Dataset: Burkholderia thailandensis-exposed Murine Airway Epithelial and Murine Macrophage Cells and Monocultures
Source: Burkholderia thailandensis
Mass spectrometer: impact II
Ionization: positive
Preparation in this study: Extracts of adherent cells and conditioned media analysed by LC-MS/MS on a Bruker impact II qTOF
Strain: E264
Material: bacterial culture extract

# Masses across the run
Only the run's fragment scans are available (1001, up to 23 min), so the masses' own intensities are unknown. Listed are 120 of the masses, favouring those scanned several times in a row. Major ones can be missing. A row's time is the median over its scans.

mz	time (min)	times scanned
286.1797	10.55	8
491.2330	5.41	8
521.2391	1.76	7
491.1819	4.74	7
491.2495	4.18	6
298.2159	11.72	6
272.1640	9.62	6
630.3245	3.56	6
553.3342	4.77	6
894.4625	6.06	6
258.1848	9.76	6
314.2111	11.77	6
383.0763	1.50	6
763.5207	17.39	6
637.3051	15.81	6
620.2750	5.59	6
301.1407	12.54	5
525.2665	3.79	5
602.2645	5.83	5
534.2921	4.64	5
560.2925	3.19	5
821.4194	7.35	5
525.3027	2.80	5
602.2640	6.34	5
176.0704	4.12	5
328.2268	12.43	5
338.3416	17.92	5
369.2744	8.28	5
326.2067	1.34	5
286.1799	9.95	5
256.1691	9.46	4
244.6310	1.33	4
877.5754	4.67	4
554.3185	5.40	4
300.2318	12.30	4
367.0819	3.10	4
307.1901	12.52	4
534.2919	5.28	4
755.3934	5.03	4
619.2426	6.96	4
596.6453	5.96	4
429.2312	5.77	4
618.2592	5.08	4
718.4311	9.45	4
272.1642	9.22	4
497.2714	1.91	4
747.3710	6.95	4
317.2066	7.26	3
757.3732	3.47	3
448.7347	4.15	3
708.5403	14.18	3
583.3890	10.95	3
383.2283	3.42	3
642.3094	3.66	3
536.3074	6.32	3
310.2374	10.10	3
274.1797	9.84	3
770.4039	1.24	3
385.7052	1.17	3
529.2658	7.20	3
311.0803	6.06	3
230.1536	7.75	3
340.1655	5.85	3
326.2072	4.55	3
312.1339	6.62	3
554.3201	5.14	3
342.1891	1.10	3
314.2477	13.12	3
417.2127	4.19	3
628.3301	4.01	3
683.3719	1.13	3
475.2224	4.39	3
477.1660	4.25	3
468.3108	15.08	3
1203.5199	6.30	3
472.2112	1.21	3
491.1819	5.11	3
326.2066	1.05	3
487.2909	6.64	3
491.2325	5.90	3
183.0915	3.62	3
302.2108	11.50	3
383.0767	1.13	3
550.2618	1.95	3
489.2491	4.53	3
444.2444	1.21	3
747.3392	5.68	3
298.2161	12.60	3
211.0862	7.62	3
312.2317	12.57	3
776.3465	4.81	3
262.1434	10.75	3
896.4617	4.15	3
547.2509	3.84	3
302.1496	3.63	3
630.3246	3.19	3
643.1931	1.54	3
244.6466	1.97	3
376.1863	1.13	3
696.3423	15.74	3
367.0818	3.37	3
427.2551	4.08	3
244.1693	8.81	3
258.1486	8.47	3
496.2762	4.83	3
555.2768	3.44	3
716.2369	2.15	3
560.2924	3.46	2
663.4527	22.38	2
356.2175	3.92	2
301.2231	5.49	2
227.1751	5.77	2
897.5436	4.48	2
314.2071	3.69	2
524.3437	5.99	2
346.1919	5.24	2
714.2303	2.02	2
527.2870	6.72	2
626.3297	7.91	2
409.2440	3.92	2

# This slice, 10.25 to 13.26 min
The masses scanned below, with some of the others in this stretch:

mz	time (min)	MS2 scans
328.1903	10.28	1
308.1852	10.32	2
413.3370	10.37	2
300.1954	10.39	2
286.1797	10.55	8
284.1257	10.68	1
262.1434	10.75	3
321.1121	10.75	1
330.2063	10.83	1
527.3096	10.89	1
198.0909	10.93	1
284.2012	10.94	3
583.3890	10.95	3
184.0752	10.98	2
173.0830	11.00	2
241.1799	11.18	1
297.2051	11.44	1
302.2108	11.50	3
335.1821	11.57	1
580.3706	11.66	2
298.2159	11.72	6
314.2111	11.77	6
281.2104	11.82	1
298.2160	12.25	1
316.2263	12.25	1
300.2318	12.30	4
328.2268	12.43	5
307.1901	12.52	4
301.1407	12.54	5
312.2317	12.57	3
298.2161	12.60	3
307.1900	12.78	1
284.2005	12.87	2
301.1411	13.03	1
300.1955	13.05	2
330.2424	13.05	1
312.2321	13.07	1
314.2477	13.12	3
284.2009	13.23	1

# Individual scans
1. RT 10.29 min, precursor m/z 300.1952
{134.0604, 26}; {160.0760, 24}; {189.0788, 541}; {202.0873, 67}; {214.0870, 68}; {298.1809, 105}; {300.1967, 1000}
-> C19H26NO2+; most likely C19H25NO2 as [M+H]+. No structure assigned. Estimated probability 0.93. Likely class: Quinolines and derivatives.
Chance of each structure for C19H25NO2 [M+H]+: 0.27 1-hydroxy-3-methyl-2-[(E)-non-2-enyl]quinolin-4-one, CCCCCCC=CCc1c(C)c(=O)c2ccccc2n1O; 0.05 CCCCCCC=CCc1[nH]c2cccc(O)c2c(=O)c1C (in silico); 0.68 not listed
Annotated peaks: 300.1967 = C19H26NO2+ precursor; 214.0870 = C13H12NO2+ (loss of C6H14); 189.0788 = C11H11NO2+•; 160.0760 = C10H10NO+ (loss of C9H16O); 134.0604 = C8H8NO+ (loss of C11H18O)

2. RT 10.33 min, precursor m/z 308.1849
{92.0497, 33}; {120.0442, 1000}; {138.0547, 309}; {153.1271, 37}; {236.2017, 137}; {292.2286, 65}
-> C17H26NO4+; most likely C17H25NO4 as [M+H]+. No structure assigned. Estimated probability 0.99. Likely class: Benzene and substituted derivatives.
Chance of each structure for C17H25NO4 [M+H]+: 0.15 O=C(CCCCCCCCCO)Nc1ccccc1C(=O)O (in silico); 0.85 not listed
Annotated peaks: 236.2017 = C15H26NO+ (loss of C2O3); 138.0547 = C7H8NO2+ (loss of C10H18O2); 120.0442 = C7H6NO+ (loss of C10H20O3)

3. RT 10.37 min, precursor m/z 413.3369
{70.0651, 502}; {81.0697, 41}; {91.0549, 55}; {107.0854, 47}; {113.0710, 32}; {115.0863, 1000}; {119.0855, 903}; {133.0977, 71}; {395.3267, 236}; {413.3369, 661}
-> C23H45N2O4+; most likely C23H44N2O4 as [M+H]+. No structure assigned. Estimated probability 0.94. Likely class: Carboxylic acids and derivatives.
Annotated peaks: 413.3369 = C23H45N2O4+ precursor; 395.3267 = C23H43N2O3+ (loss of H2O); 133.0977 = C5H13N2O2+; 119.0855 = C9H11+; 115.0863 = C5H11N2O+; 107.0854 = C8H11+; 91.0549 = C7H7+; 81.0697 = C6H9+; 70.0651 = C4H8N+

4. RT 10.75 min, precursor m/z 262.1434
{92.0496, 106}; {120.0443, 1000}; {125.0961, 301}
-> Composition C15H20NO3+; not identified further. Estimated probability 1.00. Likely class: Benzene and substituted derivatives.
Annotated peaks: 125.0961 = C8H13O+ (loss of C7H7NO2); 120.0443 = C7H6NO+ (loss of C8H14O2); 92.0496 = C6H6N+ (loss of C9H14O3)

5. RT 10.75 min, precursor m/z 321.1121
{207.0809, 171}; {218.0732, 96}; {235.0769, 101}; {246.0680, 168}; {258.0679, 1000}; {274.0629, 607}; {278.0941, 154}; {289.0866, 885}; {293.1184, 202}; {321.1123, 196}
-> C20H17O4+; most likely C20H16O4 as [M+H]+. No structure assigned. Estimated probability 0.94.
Chance of each structure for C20H16O4 [M+H]+: 0.13 Betulinan A, COC1=C(c2ccccc2)C(=O)C(OC)=C(c2ccccc2)C1=O; 0.04 COC12OC1(OC)C1OC1c1c2c2ccccc2c2ccccc12; 0.83 not listed
Annotated peaks: 321.1123 = C20H17O4+ precursor; 289.0866 = C19H13O3+ (loss of CH4O); 278.0941 = C18H14O3+•; 274.0629 = C18H10O3+•; 258.0679 = C18H10O2+•; 246.0680 = C17H10O2+•; 207.0809 = C15H11O+ (loss of C5H6O3)

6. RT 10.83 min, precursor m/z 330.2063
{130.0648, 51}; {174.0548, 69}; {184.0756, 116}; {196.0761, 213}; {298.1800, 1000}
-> Ion formula probably C20H28NO3+. This scan alone may not settle the call. Estimated probability 0.69.
Annotated peaks: 298.1800 = C19H24NO2+ (loss of CH4O); 184.0756 = C12H10NO+ (loss of C8H18O2); 174.0548 = C10H8NO2+ (loss of C10H20O); 130.0648 = C9H8N+

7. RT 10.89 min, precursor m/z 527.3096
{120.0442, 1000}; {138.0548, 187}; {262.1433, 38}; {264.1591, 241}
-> Ion formula probably C30H43N2O6+. Estimated probability 0.81.
Chance of each structure for C15H21NO3 [2M+H]+: 0.26 N-octanoylanthranilic acid, CCCCCCCC(=O)Nc1ccccc1C(=O)O; 0.05 octanoyl 2-aminobenzoate, CCCCCCCC(=O)OC(=O)c1ccccc1N; 0.69 not listed
Annotated peaks: 264.1591 = C15H22NO3+; 138.0548 = C7H8NO2+; 120.0442 = C7H6NO+

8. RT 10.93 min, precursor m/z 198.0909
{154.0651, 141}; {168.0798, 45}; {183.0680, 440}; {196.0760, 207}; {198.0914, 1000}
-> C13H12NO+; most likely C13H11NO as [M+H]+. No structure assigned. Estimated probability 0.85.
Chance of each structure for C13H11NO [M+H]+: 0.09 2,10-dihydro-1H-acridin-9-one, O=c1c2c([nH]c3ccccc13)C=CCC2; 0.03 3-methyl-9H-carbazol-2-ol, Cc1cc2c(cc1O)[nH]c1ccccc12; 0.88 not listed
Annotated peaks: 198.0914 = C13H12NO+ precursor; 183.0680 = C12H9NO+•; 168.0798 = C12H10N+ (loss of CH2O); 154.0651 = C11H8N+ (loss of C2H4O)

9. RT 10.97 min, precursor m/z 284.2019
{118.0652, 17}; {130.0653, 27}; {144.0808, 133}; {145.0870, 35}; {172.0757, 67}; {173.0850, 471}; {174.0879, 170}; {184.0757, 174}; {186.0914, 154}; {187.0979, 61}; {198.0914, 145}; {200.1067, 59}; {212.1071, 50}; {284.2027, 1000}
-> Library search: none. No formula scored well. Low-mass fragments fit 144.0808 C10H10N+, 130.0653 C9H8N+.

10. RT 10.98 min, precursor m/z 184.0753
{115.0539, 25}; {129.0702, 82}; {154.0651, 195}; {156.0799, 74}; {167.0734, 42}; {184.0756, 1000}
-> C12H10NO+; most likely C12H9NO as [M+H]+. No structure assigned. Estimated probability 0.98.
Annotated peaks: 184.0756 = C12H10NO+ precursor; 167.0734 = C12H9N+•; 156.0799 = C11H10N+ (loss of CO); 154.0651 = C11H8N+ (loss of CH2O); 129.0702 = C10H9+ (loss of C2HNO); 115.0539 = C9H7+ (loss of C3H3NO)

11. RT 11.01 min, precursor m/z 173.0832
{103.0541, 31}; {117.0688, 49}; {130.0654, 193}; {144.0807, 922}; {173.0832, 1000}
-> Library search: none. No formula scored well. Low-mass fragments fit 144.0807 C10H10N+, 130.0654 C9H8N+. Possible markers: 130.0654 (indole methylene).

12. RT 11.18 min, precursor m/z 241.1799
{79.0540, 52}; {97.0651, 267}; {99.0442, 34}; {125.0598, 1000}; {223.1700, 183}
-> C14H25O3+; most likely C14H24O3 as [M+H]+. No structure assigned. Estimated probability 0.97.
Chance of each structure for C14H24O3 [M+H]+: 0.11 5-hydroxy-3,4-dimethyl-5-octylfuran-2-one, CCCCCCCCC1(O)OC(=O)C(C)=C1C; 0.05 4-hydroxy-2-methyl-5-octyl-2,3-dihydropyran-6-one, CCCCCCCCC1=C(O)CC(C)OC1=O; 0.84 not listed
Annotated peaks: 223.1700 = C14H23O2+ (loss of H2O); 125.0598 = C7H9O2+ (loss of C7H16O); 97.0651 = C6H9O+ (loss of C8H16O2); 79.0540 = C6H7+ (loss of C8H18O3)

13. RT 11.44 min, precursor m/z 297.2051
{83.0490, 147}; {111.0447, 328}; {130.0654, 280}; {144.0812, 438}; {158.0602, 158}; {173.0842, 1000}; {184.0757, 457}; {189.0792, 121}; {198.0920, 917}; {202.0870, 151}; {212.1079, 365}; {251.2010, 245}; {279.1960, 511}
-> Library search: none. No formula scored well. Precursor loses H2O to 279.1960, CH2O2 to 251.2010. Low-mass fragments fit 144.0812 C10H10N+, 130.0654 C9H8N+, 83.0490 C5H7O+. Possible markers: 130.0654 (indole methylene).

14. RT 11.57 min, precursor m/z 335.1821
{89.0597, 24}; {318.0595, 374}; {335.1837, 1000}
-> Ion formula probably C17H28NaO5+. Another ion of the same compound would help confirm this.

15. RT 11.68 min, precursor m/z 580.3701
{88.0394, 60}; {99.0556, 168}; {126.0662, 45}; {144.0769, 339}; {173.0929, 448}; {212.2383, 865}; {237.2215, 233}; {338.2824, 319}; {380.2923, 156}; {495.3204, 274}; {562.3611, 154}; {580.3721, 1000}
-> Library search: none. No formula scored well. Precursor loses H2O to 562.3611. Low-mass fragments fit 144.0769 C5H10N3O2+, 126.0662 C5H8N3O+, 99.0556 C4H7N2O+, 88.0394 C3H6NO2+.

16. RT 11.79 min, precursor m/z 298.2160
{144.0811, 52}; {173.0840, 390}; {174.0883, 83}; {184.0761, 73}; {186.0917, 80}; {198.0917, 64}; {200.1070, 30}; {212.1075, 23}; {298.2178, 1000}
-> C20H28NO+; most likely C20H27NO as [M+H]+. No structure assigned. Estimated probability 0.97. Likely class: Quinolines and derivatives.
Chance of each structure for C20H27NO [M+H]+: 0.08 2-dec-2-enyl-3-methyl-1H-quinolin-4-one, CCCCCCCC=CCc1[nH]c2ccccc2c(=O)c1C (in silico); 0.07 3-ethyl-2-non-2-enyl-1H-quinolin-4-one, CCCCCCC=CCc1[nH]c2ccccc2c(=O)c1CC; 0.04 1,3-dimethyl-2-[(E)-non-2-enyl]quinolin-4-one, CCCCCCC=CCc1c(C)c(=O)c2ccccc2n1C; 0.81 not listed
Annotated peaks: 298.2178 = C20H28NO+ precursor; 212.1075 = C14H14NO+ (loss of C6H14); 200.1070 = C13H14NO+ (loss of C7H14); 198.0917 = C13H12NO+ (loss of C7H16); 186.0917 = C12H12NO+ (loss of C8H16); 184.0761 = C12H10NO+ (loss of C8H18); 173.0840 = C11H11NO+•; 144.0811 = C10H10N+ (loss of C10H18O)

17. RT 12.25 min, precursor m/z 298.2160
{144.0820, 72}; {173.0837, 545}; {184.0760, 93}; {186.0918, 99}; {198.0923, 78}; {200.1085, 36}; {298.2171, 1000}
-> C20H28NO+; most likely C20H27NO as [M+H]+. No structure assigned. Estimated probability 0.95. Likely class: Quinolines and derivatives.
Chance of each structure for C20H27NO [M+H]+: 0.08 2-dec-2-enyl-3-methyl-1H-quinolin-4-one, CCCCCCCC=CCc1[nH]c2ccccc2c(=O)c1C (in silico); 0.07 3-ethyl-2-non-2-enyl-1H-quinolin-4-one, CCCCCCC=CCc1[nH]c2ccccc2c(=O)c1CC; 0.04 1,3-dimethyl-2-[(E)-non-2-enyl]quinolin-4-one, CCCCCCC=CCc1c(C)c(=O)c2ccccc2n1C; 0.81 not listed
Annotated peaks: 298.2171 = C20H28NO+ precursor; 198.0923 = C13H12NO+ (loss of C7H16); 186.0918 = C12H12NO+ (loss of C8H16); 184.0760 = C12H10NO+ (loss of C8H18); 173.0837 = C11H11NO+•

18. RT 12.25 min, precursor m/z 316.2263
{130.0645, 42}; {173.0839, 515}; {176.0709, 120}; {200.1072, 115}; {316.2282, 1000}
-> C20H30NO2+; most likely C20H29NO2 as [M+H]+. No structure assigned. Estimated probability 0.98. Likely class: Quinolines and derivatives.
Chance of each structure for C20H29NO2 [M+H]+: 0.15 2-decyl-1-hydroxy-3-methylquinolin-4-one, CCCCCCCCCCc1c(C)c(=O)c2ccccc2n1O; 0.06 3-decyl-1-hydroxy-2-methylquinolin-4-one, CCCCCCCCCCc1c(C)n(O)c2ccccc2c1=O; 0.79 not listed
Annotated peaks: 316.2282 = C20H30NO2+ precursor; 200.1072 = C13H14NO+ (loss of C7H16O); 176.0709 = C10H10NO2+ (loss of C10H20); 173.0839 = C11H11NO+•; 130.0645 = C9H8N+ (loss of C11H22O2)

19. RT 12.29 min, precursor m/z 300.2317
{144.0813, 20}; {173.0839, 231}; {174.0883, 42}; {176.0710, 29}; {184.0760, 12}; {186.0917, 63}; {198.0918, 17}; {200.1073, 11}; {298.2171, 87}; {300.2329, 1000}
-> C20H30NO+; most likely C20H29NO as [M+H]+. No structure assigned. Estimated probability 0.99. Likely class: Quinolines and derivatives.
Chance of each structure for C20H29NO [M+H]+: 0.19 2-decyl-3-methyl-1H-quinolin-4-one, CCCCCCCCCCc1[nH]c2ccccc2c(=O)c1C (in silico); 0.04 2-Undecyl-4(1H)-quinolinone, CCCCCCCCCCCc1cc(=O)c2ccccc2[nH]1; 0.04 CCCCCCCCCCc1cc(OC)c2ccccc2n1; 0.04 2-(6,7-dimethyloctyl)-3-methyl-1H-quinolin-4-one, Cc1c(CCCCCC(C)C(C)C)[nH]c2ccccc2c1=O; 0.03 1-methyl-2-n-decylquinolin-4(1h)-one, CCCCCCCCCCc1cc(=O)c2ccccc2n1C; 0.66 not listed
Annotated peaks: 300.2329 = C20H30NO+ precursor; 200.1073 = C13H14NO+ (loss of C7H16); 186.0917 = C12H12NO+ (loss of C8H18); 173.0839 = C11H11NO+•; 144.0813 = C10H10N+ (loss of C10H20O)

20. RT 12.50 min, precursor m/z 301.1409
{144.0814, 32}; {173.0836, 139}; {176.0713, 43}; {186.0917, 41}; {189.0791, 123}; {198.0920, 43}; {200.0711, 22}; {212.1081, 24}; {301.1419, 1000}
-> Reads as calcium adduct ion (CaC10H26N2O4Na+). Estimated probability 0.57.

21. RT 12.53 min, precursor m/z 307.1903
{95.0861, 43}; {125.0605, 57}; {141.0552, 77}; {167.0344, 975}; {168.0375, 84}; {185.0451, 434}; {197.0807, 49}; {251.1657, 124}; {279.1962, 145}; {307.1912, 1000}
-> C18H27O4+; most likely C18H26O4 as [M+H]+. No structure assigned. Estimated probability 0.79.
Chance of each structure for C18H26O4 [M+H]+: 0.19 1-(2-hydroxy-5-propanoylfuran-3-yl)-2-methyldec-2-en-1-one, CCCCCCCC=C(C)C(=O)c1cc(C(=O)CC)oc1O; 0.17 Iso-malleicyprol, CCCCCCCC=C(C)C(=O)c1cc(C2(O)CC2)oc1O; 0.64 not listed
Annotated peaks: 307.1912 = C18H27O4+ precursor; 279.1962 = C17H27O3+ (loss of CO); 197.0807 = C10H13O4+ (loss of C8H14); 167.0344 = C8H7O4+ (loss of C10H20); 141.0552 = C7H9O3+ (loss of C11H18O); 125.0605 = C7H9O2+ (loss of C11H18O2); 95.0861 = C7H11+

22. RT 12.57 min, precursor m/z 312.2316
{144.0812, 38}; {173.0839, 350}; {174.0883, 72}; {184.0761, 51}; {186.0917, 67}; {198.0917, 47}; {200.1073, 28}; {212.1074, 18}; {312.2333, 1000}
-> Level 2: C21H29NO | [M+H]+ | CCCCCCCCC=CCc1[nH]c2ccccc2c(=O)c1C Branching and double-bond position are not determined by this spectrum.
Annotated peaks: 312.2333 = C21H30NO+ precursor; 212.1074 = C14H14NO+ (loss of C7H16); 200.1073 = C13H14NO+ (loss of C8H16); 198.0917 = C13H12NO+ (loss of C8H18); 186.0917 = C12H12NO+ (loss of C9H18); 184.0761 = C12H10NO+ (loss of C9H20); 173.0839 = C11H11NO+•; 144.0812 = C10H10N+ (loss of C11H20O)

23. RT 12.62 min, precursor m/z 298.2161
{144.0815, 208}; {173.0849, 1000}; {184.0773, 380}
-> Composition C20H28NO+; not identified further. This scan alone may not settle the call.

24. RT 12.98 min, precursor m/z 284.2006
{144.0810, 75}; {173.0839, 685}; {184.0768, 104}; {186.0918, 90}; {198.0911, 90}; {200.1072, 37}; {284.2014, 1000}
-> Tentatively 3-methyl-2-[(E)-non-2-enyl]-1H-quinolin-4-one, CCCCCCC=CCc1[nH]c2ccccc2c(=O)c1C (C19H25NO, [M+H]+). Estimated probability 0.61. Likely class: Quinolines and derivatives.
Chance of each structure for C19H25NO [M+H]+: 0.61 3-methyl-2-[(E)-non-2-enyl]-1H-quinolin-4-one, CCCCCCC=CCc1[nH]c2ccccc2c(=O)c1C; 0.06 2-methyl-3-[(Z)-non-2-enyl]-1H-quinolin-4-one, CCCCCCC=CCc1c(C)[nH]c2ccccc2c1=O; 0.33 not listed
Annotated peaks: 284.2014 = C19H26NO+ precursor; 200.1072 = C13H14NO+ (loss of C6H12); 198.0911 = C13H12NO+ (loss of C6H14); 186.0918 = C12H12NO+ (loss of C7H14); 173.0839 = C11H11NO+•; 144.0810 = C10H10N+ (loss of C9H16O)

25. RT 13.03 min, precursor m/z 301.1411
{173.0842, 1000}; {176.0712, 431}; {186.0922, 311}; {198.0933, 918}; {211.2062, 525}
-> Ion formula probably C16H22NaO4+. Another ion of the same compound would help confirm this.

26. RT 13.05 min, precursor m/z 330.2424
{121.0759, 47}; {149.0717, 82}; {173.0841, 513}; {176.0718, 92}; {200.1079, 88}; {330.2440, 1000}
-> C21H32NO2+; most likely C21H31NO2 as [M+H]+. No structure assigned. Estimated probability 0.73. Likely class: Quinolines and derivatives.
Chance of each structure for C21H31NO2 [M+H]+: 0.18 1-hydroxy-3-methyl-2-undecylquinolin-4-one, CCCCCCCCCCCc1c(C)c(=O)c2ccccc2n1O; 0.04 2-dodecyl-1-hydroxyquinolin-4-one, CCCCCCCCCCCCc1cc(=O)c2ccccc2n1O; 0.78 not listed
Annotated peaks: 330.2440 = C21H32NO2+ precursor; 200.1079 = C13H14NO+ (loss of C8H18O); 173.0841 = C11H11NO+•

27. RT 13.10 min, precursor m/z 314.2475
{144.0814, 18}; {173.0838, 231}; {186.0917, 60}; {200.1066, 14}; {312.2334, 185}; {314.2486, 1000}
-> Likely 3-methyl-2-undecyl-1H-quinolin-4-one, CCCCCCCCCCCc1[nH]c2ccccc2c(=O)c1C or a close isomer (C21H31NO, [M+H]+). Estimated probability 0.70. Likely class: Quinolines and derivatives.
Annotated peaks: 314.2486 = C21H32NO+ precursor; 200.1066 = C13H14NO+ (loss of C8H18); 186.0917 = C12H12NO+ (loss of C9H20); 173.0838 = C11H11NO+•; 144.0814 = C10H10N+ (loss of C11H22O)

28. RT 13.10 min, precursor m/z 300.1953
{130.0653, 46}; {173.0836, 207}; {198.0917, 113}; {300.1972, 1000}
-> C19H26NO2+; most likely C19H25NO2 as [M+H]+. No structure assigned. Estimated probability 0.72.
Chance of each structure for C19H25NO2 [M+H]+: 0.35 1-hydroxy-3-methyl-2-[(E)-non-2-enyl]quinolin-4-one, CCCCCCC=CCc1c(C)c(=O)c2ccccc2n1O; 0.04 COc1ccc2c3c(n(CCC(C)(C)C)c2c1)CCCC3=O; 0.61 not listed
Annotated peaks: 300.1972 = C19H26NO2+ precursor; 198.0917 = C13H12NO+ (loss of C6H14O); 173.0836 = C11H11NO+•; 130.0653 = C9H8N+ (loss of C10H18O2)

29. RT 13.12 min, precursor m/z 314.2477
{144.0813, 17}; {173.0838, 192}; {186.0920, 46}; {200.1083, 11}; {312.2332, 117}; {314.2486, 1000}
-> Likely 3-methyl-2-undecyl-1H-quinolin-4-one, CCCCCCCCCCCc1[nH]c2ccccc2c(=O)c1C or a close isomer (C21H31NO, [M+H]+). Estimated probability 0.70. Likely class: Quinolines and derivatives.
Annotated peaks: 314.2486 = C21H32NO+ precursor; 186.0920 = C12H12NO+ (loss of C9H20); 173.0838 = C11H11NO+•; 144.0813 = C10H10N+ (loss of C11H22O)

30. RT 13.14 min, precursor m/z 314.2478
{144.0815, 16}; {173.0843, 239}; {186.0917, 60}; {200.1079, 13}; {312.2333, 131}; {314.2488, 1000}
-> Likely 3-methyl-2-undecyl-1H-quinolin-4-one, CCCCCCCCCCCc1[nH]c2ccccc2c(=O)c1C or a close isomer (C21H31NO, [M+H]+). Estimated probability 0.70. Likely class: Quinolines and derivatives.
Annotated peaks: 314.2488 = C21H32NO+ precursor; 200.1079 = C13H14NO+ (loss of C8H18); 186.0917 = C12H12NO+ (loss of C9H20); 173.0843 = C11H11NO+•; 144.0815 = C10H10N+ (loss of C11H22O)

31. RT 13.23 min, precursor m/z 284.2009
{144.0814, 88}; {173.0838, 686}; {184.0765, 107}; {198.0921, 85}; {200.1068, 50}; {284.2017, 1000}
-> Tentatively 3-methyl-2-[(E)-non-2-enyl]-1H-quinolin-4-one, CCCCCCC=CCc1[nH]c2ccccc2c(=O)c1C or a related isomer (C19H25NO, [M+H]+). Estimated probability 0.51. Likely class: Quinolines and derivatives.
Chance of each structure for C19H25NO [M+H]+: 0.30 3-methyl-2-[(E)-non-2-enyl]-1H-quinolin-4-one, CCCCCCC=CCc1[nH]c2ccccc2c(=O)c1C; 0.70 not listed
Annotated peaks: 284.2017 = C19H26NO+ precursor; 200.1068 = C13H14NO+ (loss of C6H12); 198.0921 = C13H12NO+ (loss of C6H14); 184.0765 = C12H10NO+ (loss of C7H16); 173.0838 = C11H11NO+•; 144.0814 = C10H10N+ (loss of C9H16O)

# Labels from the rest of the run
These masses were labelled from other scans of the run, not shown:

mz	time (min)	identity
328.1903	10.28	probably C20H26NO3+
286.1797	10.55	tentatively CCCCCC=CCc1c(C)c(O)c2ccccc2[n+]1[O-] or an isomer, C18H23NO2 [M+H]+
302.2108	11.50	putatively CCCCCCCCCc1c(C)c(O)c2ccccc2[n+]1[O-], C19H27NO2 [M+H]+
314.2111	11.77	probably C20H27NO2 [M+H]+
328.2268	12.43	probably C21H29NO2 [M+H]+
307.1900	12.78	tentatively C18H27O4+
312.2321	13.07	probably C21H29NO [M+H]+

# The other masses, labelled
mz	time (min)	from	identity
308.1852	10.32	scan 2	probably C17H25NO4 [M+H]+
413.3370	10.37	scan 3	probably C23H44N2O4 [M+H]+
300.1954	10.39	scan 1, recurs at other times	probably C19H25NO2 [M+H]+ (perhaps background, or a peak's tail)
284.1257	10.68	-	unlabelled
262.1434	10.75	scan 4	C15H20NO3+
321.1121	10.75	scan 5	probably C20H16O4 [M+H]+
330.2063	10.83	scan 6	tentatively C20H28NO3+
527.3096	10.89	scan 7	tentatively C30H43N2O6+
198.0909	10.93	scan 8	probably C13H11NO [M+H]+
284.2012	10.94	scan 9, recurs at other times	unlabelled (perhaps background, or a peak's tail)
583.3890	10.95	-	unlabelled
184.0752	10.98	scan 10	probably C12H9NO [M+H]+
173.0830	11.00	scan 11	unlabelled
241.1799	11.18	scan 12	probably C14H24O3 [M+H]+
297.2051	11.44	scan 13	unlabelled
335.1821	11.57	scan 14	tentatively C17H28NaO5+
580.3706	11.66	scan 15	unlabelled
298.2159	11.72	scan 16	probably C20H27NO [M+H]+
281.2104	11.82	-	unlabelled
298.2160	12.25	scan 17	probably C20H27NO [M+H]+
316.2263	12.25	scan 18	probably C20H29NO2 [M+H]+
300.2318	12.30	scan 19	probably C20H29NO [M+H]+
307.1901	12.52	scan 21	probably C18H26O4 [M+H]+
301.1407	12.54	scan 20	probably a calcium adduct ion
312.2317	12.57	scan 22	putatively CCCCCCCCC=CCc1[nH]c2ccccc2c(=O)c1C or an isomer, C21H29NO [M+H]+
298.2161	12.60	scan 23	probably C20H28NO+
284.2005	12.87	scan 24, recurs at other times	tentatively 3-methyl-2-[(E)-non-2-enyl]-1H-quinolin-4-one, C19H25NO [M+H]+ (perhaps background, or a peak's tail)
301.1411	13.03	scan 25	tentatively C16H22NaO4+
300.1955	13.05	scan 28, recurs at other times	probably C19H25NO2 [M+H]+ (perhaps background, or a peak's tail)
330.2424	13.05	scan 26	probably C21H31NO2 [M+H]+
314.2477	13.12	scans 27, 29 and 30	likely 3-methyl-2-undecyl-1H-quinolin-4-one or an isomer, C21H31NO [M+H]+
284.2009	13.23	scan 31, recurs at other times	tentatively 3-methyl-2-[(E)-non-2-enyl]-1H-quinolin-4-one or an isomer, C19H25NO [M+H]+ (perhaps background, or a peak's tail)